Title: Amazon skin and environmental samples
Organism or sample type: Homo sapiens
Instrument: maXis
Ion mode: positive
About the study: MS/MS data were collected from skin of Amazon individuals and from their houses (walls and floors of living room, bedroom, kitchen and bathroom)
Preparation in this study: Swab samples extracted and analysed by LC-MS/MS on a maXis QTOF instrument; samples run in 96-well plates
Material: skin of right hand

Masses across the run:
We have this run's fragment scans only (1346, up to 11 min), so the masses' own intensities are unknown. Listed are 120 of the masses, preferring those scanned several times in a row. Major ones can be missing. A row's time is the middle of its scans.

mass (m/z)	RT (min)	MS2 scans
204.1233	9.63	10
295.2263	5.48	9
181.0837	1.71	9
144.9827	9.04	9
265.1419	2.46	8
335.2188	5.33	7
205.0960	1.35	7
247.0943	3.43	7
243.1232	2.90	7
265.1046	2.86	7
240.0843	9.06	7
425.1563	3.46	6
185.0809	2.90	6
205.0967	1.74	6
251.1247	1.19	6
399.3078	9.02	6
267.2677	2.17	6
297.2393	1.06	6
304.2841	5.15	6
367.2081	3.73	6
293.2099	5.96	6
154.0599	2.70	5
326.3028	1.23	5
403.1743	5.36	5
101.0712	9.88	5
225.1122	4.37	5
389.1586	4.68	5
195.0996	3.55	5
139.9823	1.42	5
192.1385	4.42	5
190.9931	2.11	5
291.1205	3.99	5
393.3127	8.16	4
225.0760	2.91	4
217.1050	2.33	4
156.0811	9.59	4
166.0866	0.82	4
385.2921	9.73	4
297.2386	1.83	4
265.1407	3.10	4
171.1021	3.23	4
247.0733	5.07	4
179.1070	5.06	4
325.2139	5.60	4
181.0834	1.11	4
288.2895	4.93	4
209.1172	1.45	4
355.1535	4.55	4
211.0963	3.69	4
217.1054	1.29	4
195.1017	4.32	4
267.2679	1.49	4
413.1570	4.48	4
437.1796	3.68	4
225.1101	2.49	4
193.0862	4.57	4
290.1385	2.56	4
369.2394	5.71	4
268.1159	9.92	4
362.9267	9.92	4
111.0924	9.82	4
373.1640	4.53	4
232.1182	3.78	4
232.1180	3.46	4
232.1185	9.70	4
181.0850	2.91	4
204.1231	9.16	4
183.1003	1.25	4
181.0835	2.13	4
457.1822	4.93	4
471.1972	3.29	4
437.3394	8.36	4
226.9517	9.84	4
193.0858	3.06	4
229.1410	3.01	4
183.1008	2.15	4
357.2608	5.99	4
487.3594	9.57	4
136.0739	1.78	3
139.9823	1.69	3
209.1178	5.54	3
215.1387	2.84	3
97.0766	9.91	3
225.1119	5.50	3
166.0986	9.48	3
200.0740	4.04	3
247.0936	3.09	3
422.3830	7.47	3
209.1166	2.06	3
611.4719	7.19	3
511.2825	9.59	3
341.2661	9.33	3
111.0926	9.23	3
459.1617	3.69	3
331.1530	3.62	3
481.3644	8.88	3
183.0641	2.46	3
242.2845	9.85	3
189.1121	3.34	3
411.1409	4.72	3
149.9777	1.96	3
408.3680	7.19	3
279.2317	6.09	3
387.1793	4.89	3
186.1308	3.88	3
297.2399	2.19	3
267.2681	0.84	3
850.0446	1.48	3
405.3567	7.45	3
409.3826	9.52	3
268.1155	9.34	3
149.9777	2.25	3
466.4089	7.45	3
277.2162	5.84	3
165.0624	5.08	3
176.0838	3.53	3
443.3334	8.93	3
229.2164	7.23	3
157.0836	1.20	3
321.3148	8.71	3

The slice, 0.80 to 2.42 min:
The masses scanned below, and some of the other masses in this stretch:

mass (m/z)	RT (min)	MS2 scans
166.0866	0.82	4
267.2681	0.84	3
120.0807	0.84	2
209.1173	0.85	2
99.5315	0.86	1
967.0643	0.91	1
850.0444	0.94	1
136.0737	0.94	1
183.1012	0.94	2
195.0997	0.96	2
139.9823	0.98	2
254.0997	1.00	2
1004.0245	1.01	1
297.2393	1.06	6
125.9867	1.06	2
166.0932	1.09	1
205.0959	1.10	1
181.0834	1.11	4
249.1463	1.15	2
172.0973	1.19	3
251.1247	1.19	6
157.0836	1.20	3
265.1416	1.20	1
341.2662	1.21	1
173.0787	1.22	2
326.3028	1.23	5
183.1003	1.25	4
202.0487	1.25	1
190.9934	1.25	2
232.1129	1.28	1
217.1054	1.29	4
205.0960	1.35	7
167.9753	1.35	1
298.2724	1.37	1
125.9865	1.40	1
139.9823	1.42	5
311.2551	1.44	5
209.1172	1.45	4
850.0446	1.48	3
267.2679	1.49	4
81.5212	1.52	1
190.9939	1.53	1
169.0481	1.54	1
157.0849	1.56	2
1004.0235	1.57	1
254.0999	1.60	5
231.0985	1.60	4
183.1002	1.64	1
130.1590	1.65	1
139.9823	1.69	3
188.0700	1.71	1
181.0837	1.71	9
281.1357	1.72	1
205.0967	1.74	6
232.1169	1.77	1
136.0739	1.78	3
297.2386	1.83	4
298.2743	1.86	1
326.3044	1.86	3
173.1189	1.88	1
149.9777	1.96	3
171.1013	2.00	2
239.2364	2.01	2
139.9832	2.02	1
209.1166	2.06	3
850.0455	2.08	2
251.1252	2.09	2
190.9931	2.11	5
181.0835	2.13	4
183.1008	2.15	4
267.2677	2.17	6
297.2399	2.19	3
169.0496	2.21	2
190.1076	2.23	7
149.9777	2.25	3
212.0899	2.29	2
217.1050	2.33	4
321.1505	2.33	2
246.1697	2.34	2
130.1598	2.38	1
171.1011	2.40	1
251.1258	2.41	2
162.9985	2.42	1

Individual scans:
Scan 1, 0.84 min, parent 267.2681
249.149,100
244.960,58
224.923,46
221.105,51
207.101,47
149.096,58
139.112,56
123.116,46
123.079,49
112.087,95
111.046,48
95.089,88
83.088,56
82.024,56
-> Best ion formula, uncertain: C18H35O+. Some main peaks are unassigned, so the spectrum may be mixed.

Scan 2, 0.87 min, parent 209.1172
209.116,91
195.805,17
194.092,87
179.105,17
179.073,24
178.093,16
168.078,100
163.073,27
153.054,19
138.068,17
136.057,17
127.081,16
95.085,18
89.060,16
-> Likely formula C12H16O3 ([M+H]+, ion C12H17O3+).

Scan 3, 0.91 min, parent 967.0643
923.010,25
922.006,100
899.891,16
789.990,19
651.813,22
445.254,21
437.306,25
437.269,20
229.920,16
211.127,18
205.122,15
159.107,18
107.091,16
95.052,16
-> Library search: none. No confident formula. Losses from the precursor: C2H7N to 922.006.

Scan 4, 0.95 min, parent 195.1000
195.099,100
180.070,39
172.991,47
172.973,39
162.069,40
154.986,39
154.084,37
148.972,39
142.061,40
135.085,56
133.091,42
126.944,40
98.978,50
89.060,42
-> Best ion formula, uncertain: C9H16NaO3+. This ion alone may not settle the call. Some main peaks are unassigned, so the spectrum may be mixed.

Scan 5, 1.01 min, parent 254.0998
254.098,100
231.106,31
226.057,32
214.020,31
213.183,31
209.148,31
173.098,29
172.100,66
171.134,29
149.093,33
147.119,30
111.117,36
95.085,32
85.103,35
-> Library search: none. No confident formula. Low-mass fragments fit 95.085 C7H11+.

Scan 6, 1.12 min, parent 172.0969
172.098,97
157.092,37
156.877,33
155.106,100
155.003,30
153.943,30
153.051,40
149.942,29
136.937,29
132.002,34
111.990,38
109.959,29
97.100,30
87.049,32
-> Ion formula C8H14NO3+; adduct and structure open. A better scan would help confirm this. Some main peaks are unassigned, so the spectrum may be mixed.

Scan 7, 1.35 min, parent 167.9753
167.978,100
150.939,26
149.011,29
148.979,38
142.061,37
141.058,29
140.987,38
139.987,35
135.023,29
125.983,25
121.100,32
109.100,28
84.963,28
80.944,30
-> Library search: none. No confident formula.

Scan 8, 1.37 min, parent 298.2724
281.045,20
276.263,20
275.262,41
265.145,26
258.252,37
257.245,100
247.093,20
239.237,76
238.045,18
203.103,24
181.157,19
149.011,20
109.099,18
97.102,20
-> Best ion formula, uncertain: C18H36NO2+. A better scan would help confirm this. Some main peaks are unassigned, so the spectrum may be mixed.

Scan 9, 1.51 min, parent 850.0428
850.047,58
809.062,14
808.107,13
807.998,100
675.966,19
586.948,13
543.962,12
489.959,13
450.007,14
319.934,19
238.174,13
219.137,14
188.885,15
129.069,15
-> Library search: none. No confident formula. Losses from the precursor: C3H6 to 807.998. Low-mass fragments fit 129.069 C10H9+.

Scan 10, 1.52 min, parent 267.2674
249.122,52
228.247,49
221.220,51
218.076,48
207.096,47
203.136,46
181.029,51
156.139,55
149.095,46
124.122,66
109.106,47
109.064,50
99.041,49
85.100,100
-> Best ion formula, uncertain: C18H35O+. A better scan would help confirm this. Some main peaks are unassigned, so the spectrum may be mixed.

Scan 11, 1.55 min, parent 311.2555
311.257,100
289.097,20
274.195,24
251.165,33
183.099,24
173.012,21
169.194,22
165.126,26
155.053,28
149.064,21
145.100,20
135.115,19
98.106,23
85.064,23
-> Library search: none. No confident formula. Low-mass fragments fit 169.194 C12H25+.

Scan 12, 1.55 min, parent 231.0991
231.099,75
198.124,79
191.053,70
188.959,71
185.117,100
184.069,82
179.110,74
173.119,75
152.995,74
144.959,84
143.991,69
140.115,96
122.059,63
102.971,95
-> Ion formula C12H16NaO3+; adduct and structure open. This ion alone may not settle the call. Some main peaks are unassigned, so the spectrum may be mixed.

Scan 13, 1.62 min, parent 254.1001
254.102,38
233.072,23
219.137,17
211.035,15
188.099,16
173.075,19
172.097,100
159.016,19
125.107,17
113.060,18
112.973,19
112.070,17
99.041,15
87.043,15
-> Best ion formula, uncertain: C10H17NNaO5+. This ion alone may not settle the call.

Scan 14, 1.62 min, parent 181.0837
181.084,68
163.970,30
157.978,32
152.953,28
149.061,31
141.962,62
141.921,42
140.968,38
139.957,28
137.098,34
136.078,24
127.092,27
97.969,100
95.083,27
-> Ion formula C8H14NaO3+; adduct and structure open. This ion alone may not settle the call. Some main peaks are unassigned, so the spectrum may be mixed.

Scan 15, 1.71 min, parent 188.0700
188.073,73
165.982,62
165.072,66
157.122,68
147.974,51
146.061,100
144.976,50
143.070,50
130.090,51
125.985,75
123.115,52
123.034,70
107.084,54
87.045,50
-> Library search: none. No confident formula. Low-mass fragments fit 87.045 C4H7O2+.

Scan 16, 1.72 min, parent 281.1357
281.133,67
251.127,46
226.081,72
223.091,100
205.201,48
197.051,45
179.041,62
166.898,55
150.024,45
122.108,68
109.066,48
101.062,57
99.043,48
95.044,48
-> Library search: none. No confident formula.

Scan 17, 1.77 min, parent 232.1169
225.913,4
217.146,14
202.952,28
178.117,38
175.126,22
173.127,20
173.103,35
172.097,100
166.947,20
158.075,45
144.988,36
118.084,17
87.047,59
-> Best ion formula, uncertain: C10H18NO5+. A better scan would help confirm this.

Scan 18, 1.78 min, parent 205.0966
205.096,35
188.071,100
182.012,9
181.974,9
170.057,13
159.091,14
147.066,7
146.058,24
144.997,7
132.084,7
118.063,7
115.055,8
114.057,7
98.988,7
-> Likely formula C11H12N2O2 ([M+H]+, ion C11H13N2O2+).
Possible structures for C11H12N2O2 [M+H]+ (probability):
  2-(1H-indol-3-ylmethylamino)acetic acid, O=C(O)CNCc1c[nH]c2ccccc12 (0.21)
  Tryptophan, NC(Cc1c[nH]c2ccccc12)C(=O)O (0.07)
  none of these (0.72)
Fragment ions:
  205.096 C11H13N2O2+ precursor
  188.071 C11H10NO2+ (NH3 lost)
  159.091 C10H11N2+ (CH2O2 lost)

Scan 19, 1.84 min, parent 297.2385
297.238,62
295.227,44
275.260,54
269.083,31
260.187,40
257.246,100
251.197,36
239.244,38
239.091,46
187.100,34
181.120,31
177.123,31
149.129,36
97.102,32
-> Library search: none. No confident formula. Losses from the precursor: C2H6O to 251.197. Low-mass fragments fit 97.102 C7H13+.

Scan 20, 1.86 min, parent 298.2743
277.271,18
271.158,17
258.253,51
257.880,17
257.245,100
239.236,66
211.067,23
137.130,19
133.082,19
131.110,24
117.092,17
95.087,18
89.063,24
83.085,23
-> Ion formula C18H36NO2+; adduct and structure open. Some main peaks are unassigned, so the spectrum may be mixed.

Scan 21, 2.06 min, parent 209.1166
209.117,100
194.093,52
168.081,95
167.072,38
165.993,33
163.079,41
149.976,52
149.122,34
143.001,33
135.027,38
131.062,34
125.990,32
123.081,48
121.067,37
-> Best ion formula, uncertain: C12H17O3+. Some main peaks are unassigned, so the spectrum may be mixed.

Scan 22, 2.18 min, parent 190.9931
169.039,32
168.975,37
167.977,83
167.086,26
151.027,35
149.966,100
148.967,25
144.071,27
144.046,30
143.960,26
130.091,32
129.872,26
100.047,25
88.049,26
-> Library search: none. No confident formula.

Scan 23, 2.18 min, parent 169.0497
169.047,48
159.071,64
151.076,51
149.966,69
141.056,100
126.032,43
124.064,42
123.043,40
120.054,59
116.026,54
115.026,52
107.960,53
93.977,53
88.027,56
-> Likely formula C8H8O4 ([M+H]+, ion C8H9O4+). Some main peaks are unassigned, so the spectrum may be mixed.

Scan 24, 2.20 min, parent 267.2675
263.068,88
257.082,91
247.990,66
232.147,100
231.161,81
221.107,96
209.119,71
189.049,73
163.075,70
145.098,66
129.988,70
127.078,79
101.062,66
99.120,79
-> Best ion formula, uncertain: C18H35O+. A better scan would help confirm this. Some main peaks are unassigned, so the spectrum may be mixed.

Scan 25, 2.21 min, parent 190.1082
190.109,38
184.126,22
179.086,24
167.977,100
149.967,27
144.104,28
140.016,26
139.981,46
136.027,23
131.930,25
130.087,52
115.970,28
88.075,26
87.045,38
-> Best ion formula, uncertain: C8H16NO4+. Some main peaks are unassigned, so the spectrum may be mixed.

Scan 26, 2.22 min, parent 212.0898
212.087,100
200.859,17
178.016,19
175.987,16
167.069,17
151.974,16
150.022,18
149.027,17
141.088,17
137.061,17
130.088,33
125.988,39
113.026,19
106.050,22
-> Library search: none. No confident formula. Losses from the precursor: CH3NO to 167.069. Low-mass fragments fit 106.050 C3H8NO3+.

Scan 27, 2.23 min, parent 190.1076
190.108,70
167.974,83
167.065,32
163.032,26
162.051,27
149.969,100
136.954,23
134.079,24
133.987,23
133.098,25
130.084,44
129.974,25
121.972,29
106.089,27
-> Best ion formula, uncertain: C8H16NO4+. Some main peaks are unassigned, so the spectrum may be mixed.

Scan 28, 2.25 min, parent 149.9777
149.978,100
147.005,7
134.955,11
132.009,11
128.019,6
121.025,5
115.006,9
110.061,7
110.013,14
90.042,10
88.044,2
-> Best ion formula, uncertain: C4H5ClNOS+.

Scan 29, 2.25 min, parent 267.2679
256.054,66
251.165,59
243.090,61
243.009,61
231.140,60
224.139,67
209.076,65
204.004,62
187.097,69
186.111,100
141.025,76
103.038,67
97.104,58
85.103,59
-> Best ion formula, uncertain: C18H35O+. Some main peaks are unassigned, so the spectrum may be mixed.

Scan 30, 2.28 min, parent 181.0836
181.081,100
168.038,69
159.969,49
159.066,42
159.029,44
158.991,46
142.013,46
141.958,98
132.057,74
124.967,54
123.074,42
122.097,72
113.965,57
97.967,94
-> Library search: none. No confident formula.

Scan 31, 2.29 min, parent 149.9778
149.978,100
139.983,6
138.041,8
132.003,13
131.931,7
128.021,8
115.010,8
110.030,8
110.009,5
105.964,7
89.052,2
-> Best ion formula, uncertain: C4H5ClNOS+.

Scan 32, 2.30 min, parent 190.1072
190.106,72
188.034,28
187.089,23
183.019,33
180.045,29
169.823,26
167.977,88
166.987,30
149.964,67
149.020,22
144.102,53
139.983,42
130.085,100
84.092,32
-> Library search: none. No confident formula. Losses from the precursor: CH2O2 to 144.102, C2H4O2 to 130.085.

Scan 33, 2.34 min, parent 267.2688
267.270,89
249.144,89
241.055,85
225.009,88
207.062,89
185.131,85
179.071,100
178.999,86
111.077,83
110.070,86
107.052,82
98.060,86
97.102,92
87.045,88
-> Best ion formula, uncertain: C18H35O+. A better scan would help confirm this. Some main peaks are unassigned, so the spectrum may be mixed.

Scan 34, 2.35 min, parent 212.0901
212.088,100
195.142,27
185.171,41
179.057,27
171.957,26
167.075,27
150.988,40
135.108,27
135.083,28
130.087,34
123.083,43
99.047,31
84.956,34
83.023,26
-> Best ion formula, uncertain: C8H15NNaO4+. This ion alone may not settle the call. Some main peaks are unassigned, so the spectrum may be mixed.

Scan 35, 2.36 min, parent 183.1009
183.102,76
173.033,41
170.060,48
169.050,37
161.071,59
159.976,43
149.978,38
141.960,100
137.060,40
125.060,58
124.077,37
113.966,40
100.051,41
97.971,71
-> Ion formula C10H15O3+; adduct and structure open. A better scan would help confirm this. Some main peaks are unassigned, so the spectrum may be mixed.

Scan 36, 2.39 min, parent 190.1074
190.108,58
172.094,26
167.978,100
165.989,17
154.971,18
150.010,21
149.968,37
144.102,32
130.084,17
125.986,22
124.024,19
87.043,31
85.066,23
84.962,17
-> Ion formula C8H16NO4+; adduct and structure open. Some main peaks are unassigned, so the spectrum may be mixed.

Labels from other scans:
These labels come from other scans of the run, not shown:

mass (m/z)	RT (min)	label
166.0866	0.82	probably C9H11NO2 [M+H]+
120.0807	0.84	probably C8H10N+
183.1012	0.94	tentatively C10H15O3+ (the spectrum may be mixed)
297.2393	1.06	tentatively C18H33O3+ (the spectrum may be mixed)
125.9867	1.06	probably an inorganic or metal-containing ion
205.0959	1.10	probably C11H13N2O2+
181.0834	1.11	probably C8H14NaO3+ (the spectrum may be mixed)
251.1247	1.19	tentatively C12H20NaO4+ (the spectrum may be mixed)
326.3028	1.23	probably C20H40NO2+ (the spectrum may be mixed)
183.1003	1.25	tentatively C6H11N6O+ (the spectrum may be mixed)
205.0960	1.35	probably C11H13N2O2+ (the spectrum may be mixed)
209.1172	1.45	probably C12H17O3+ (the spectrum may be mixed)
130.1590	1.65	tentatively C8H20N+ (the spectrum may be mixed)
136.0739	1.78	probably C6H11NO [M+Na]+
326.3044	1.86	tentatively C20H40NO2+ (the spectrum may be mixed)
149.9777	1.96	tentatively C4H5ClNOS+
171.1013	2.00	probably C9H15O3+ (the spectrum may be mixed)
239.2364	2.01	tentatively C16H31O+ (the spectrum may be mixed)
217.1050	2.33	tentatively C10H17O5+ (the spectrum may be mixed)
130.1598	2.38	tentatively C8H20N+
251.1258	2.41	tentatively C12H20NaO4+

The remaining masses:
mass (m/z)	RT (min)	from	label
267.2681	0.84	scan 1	tentatively C18H35O+ (the spectrum may be mixed)
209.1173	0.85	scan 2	probably C12H16O3 [M+H]+
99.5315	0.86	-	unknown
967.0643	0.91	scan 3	unknown
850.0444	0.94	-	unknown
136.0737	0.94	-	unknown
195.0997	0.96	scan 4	tentatively C9H16NaO3+ (the spectrum may be mixed)
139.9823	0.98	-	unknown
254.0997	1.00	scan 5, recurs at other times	unknown (perhaps background, or a peak's tail)
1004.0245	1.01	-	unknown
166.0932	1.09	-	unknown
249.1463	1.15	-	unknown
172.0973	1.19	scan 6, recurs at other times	probably C8H14NO3+ (the spectrum may be mixed) (perhaps background, or a peak's tail)
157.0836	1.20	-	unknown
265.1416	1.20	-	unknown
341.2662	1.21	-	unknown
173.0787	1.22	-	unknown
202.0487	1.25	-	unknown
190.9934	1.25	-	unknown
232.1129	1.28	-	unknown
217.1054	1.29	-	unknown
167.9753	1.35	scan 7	unknown
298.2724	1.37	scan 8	tentatively C18H36NO2+ (the spectrum may be mixed)
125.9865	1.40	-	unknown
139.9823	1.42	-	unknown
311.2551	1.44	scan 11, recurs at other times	unknown (perhaps background, or a peak's tail)
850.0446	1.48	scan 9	unknown
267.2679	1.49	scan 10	tentatively C18H35O+ (the spectrum may be mixed)
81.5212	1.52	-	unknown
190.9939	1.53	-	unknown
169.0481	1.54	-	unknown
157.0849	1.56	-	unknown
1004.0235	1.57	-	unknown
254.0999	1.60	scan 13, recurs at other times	tentatively C10H17NNaO5+ (perhaps background, or a peak's tail)
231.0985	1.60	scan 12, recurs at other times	probably C12H16NaO3+ (the spectrum may be mixed) (perhaps background, or a peak's tail)
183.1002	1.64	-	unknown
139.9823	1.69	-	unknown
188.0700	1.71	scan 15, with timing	probably [M+H-NH3]+ of the molecule that gives 205.0967 (C11H12N2O2)
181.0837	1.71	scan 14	probably C8H14NaO3+ (the spectrum may be mixed)
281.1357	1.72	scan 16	unknown
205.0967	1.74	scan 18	probably C11H12N2O2 [M+H]+
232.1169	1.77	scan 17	tentatively C10H18NO5+
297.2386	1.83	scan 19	unknown
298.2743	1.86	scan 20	probably C18H36NO2+ (the spectrum may be mixed)
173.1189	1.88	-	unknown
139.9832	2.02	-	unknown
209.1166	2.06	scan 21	tentatively C12H17O3+ (the spectrum may be mixed)
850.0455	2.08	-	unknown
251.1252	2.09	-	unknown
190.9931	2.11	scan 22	unknown
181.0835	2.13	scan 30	unknown
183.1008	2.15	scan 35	probably C10H15O3+ (the spectrum may be mixed)
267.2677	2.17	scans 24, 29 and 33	tentatively C18H35O+ (the spectrum may be mixed)
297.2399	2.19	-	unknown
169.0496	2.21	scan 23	probably C8H8O4 [M+H]+ (the spectrum may be mixed)
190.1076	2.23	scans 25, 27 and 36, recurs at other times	tentatively C8H16NO4+ (the spectrum may be mixed) (perhaps background, or a peak's tail)
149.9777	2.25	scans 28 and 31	tentatively C4H5ClNOS+
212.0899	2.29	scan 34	tentatively C8H15NNaO4+ (the spectrum may be mixed)
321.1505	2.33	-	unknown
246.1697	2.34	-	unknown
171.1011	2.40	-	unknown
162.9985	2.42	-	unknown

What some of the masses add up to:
- At 1.74 min, 2 masses probably come from one molecule, C11H12N2O2: 205.0967 [M+H]+ and 188.0700 [M+H-NH3]+.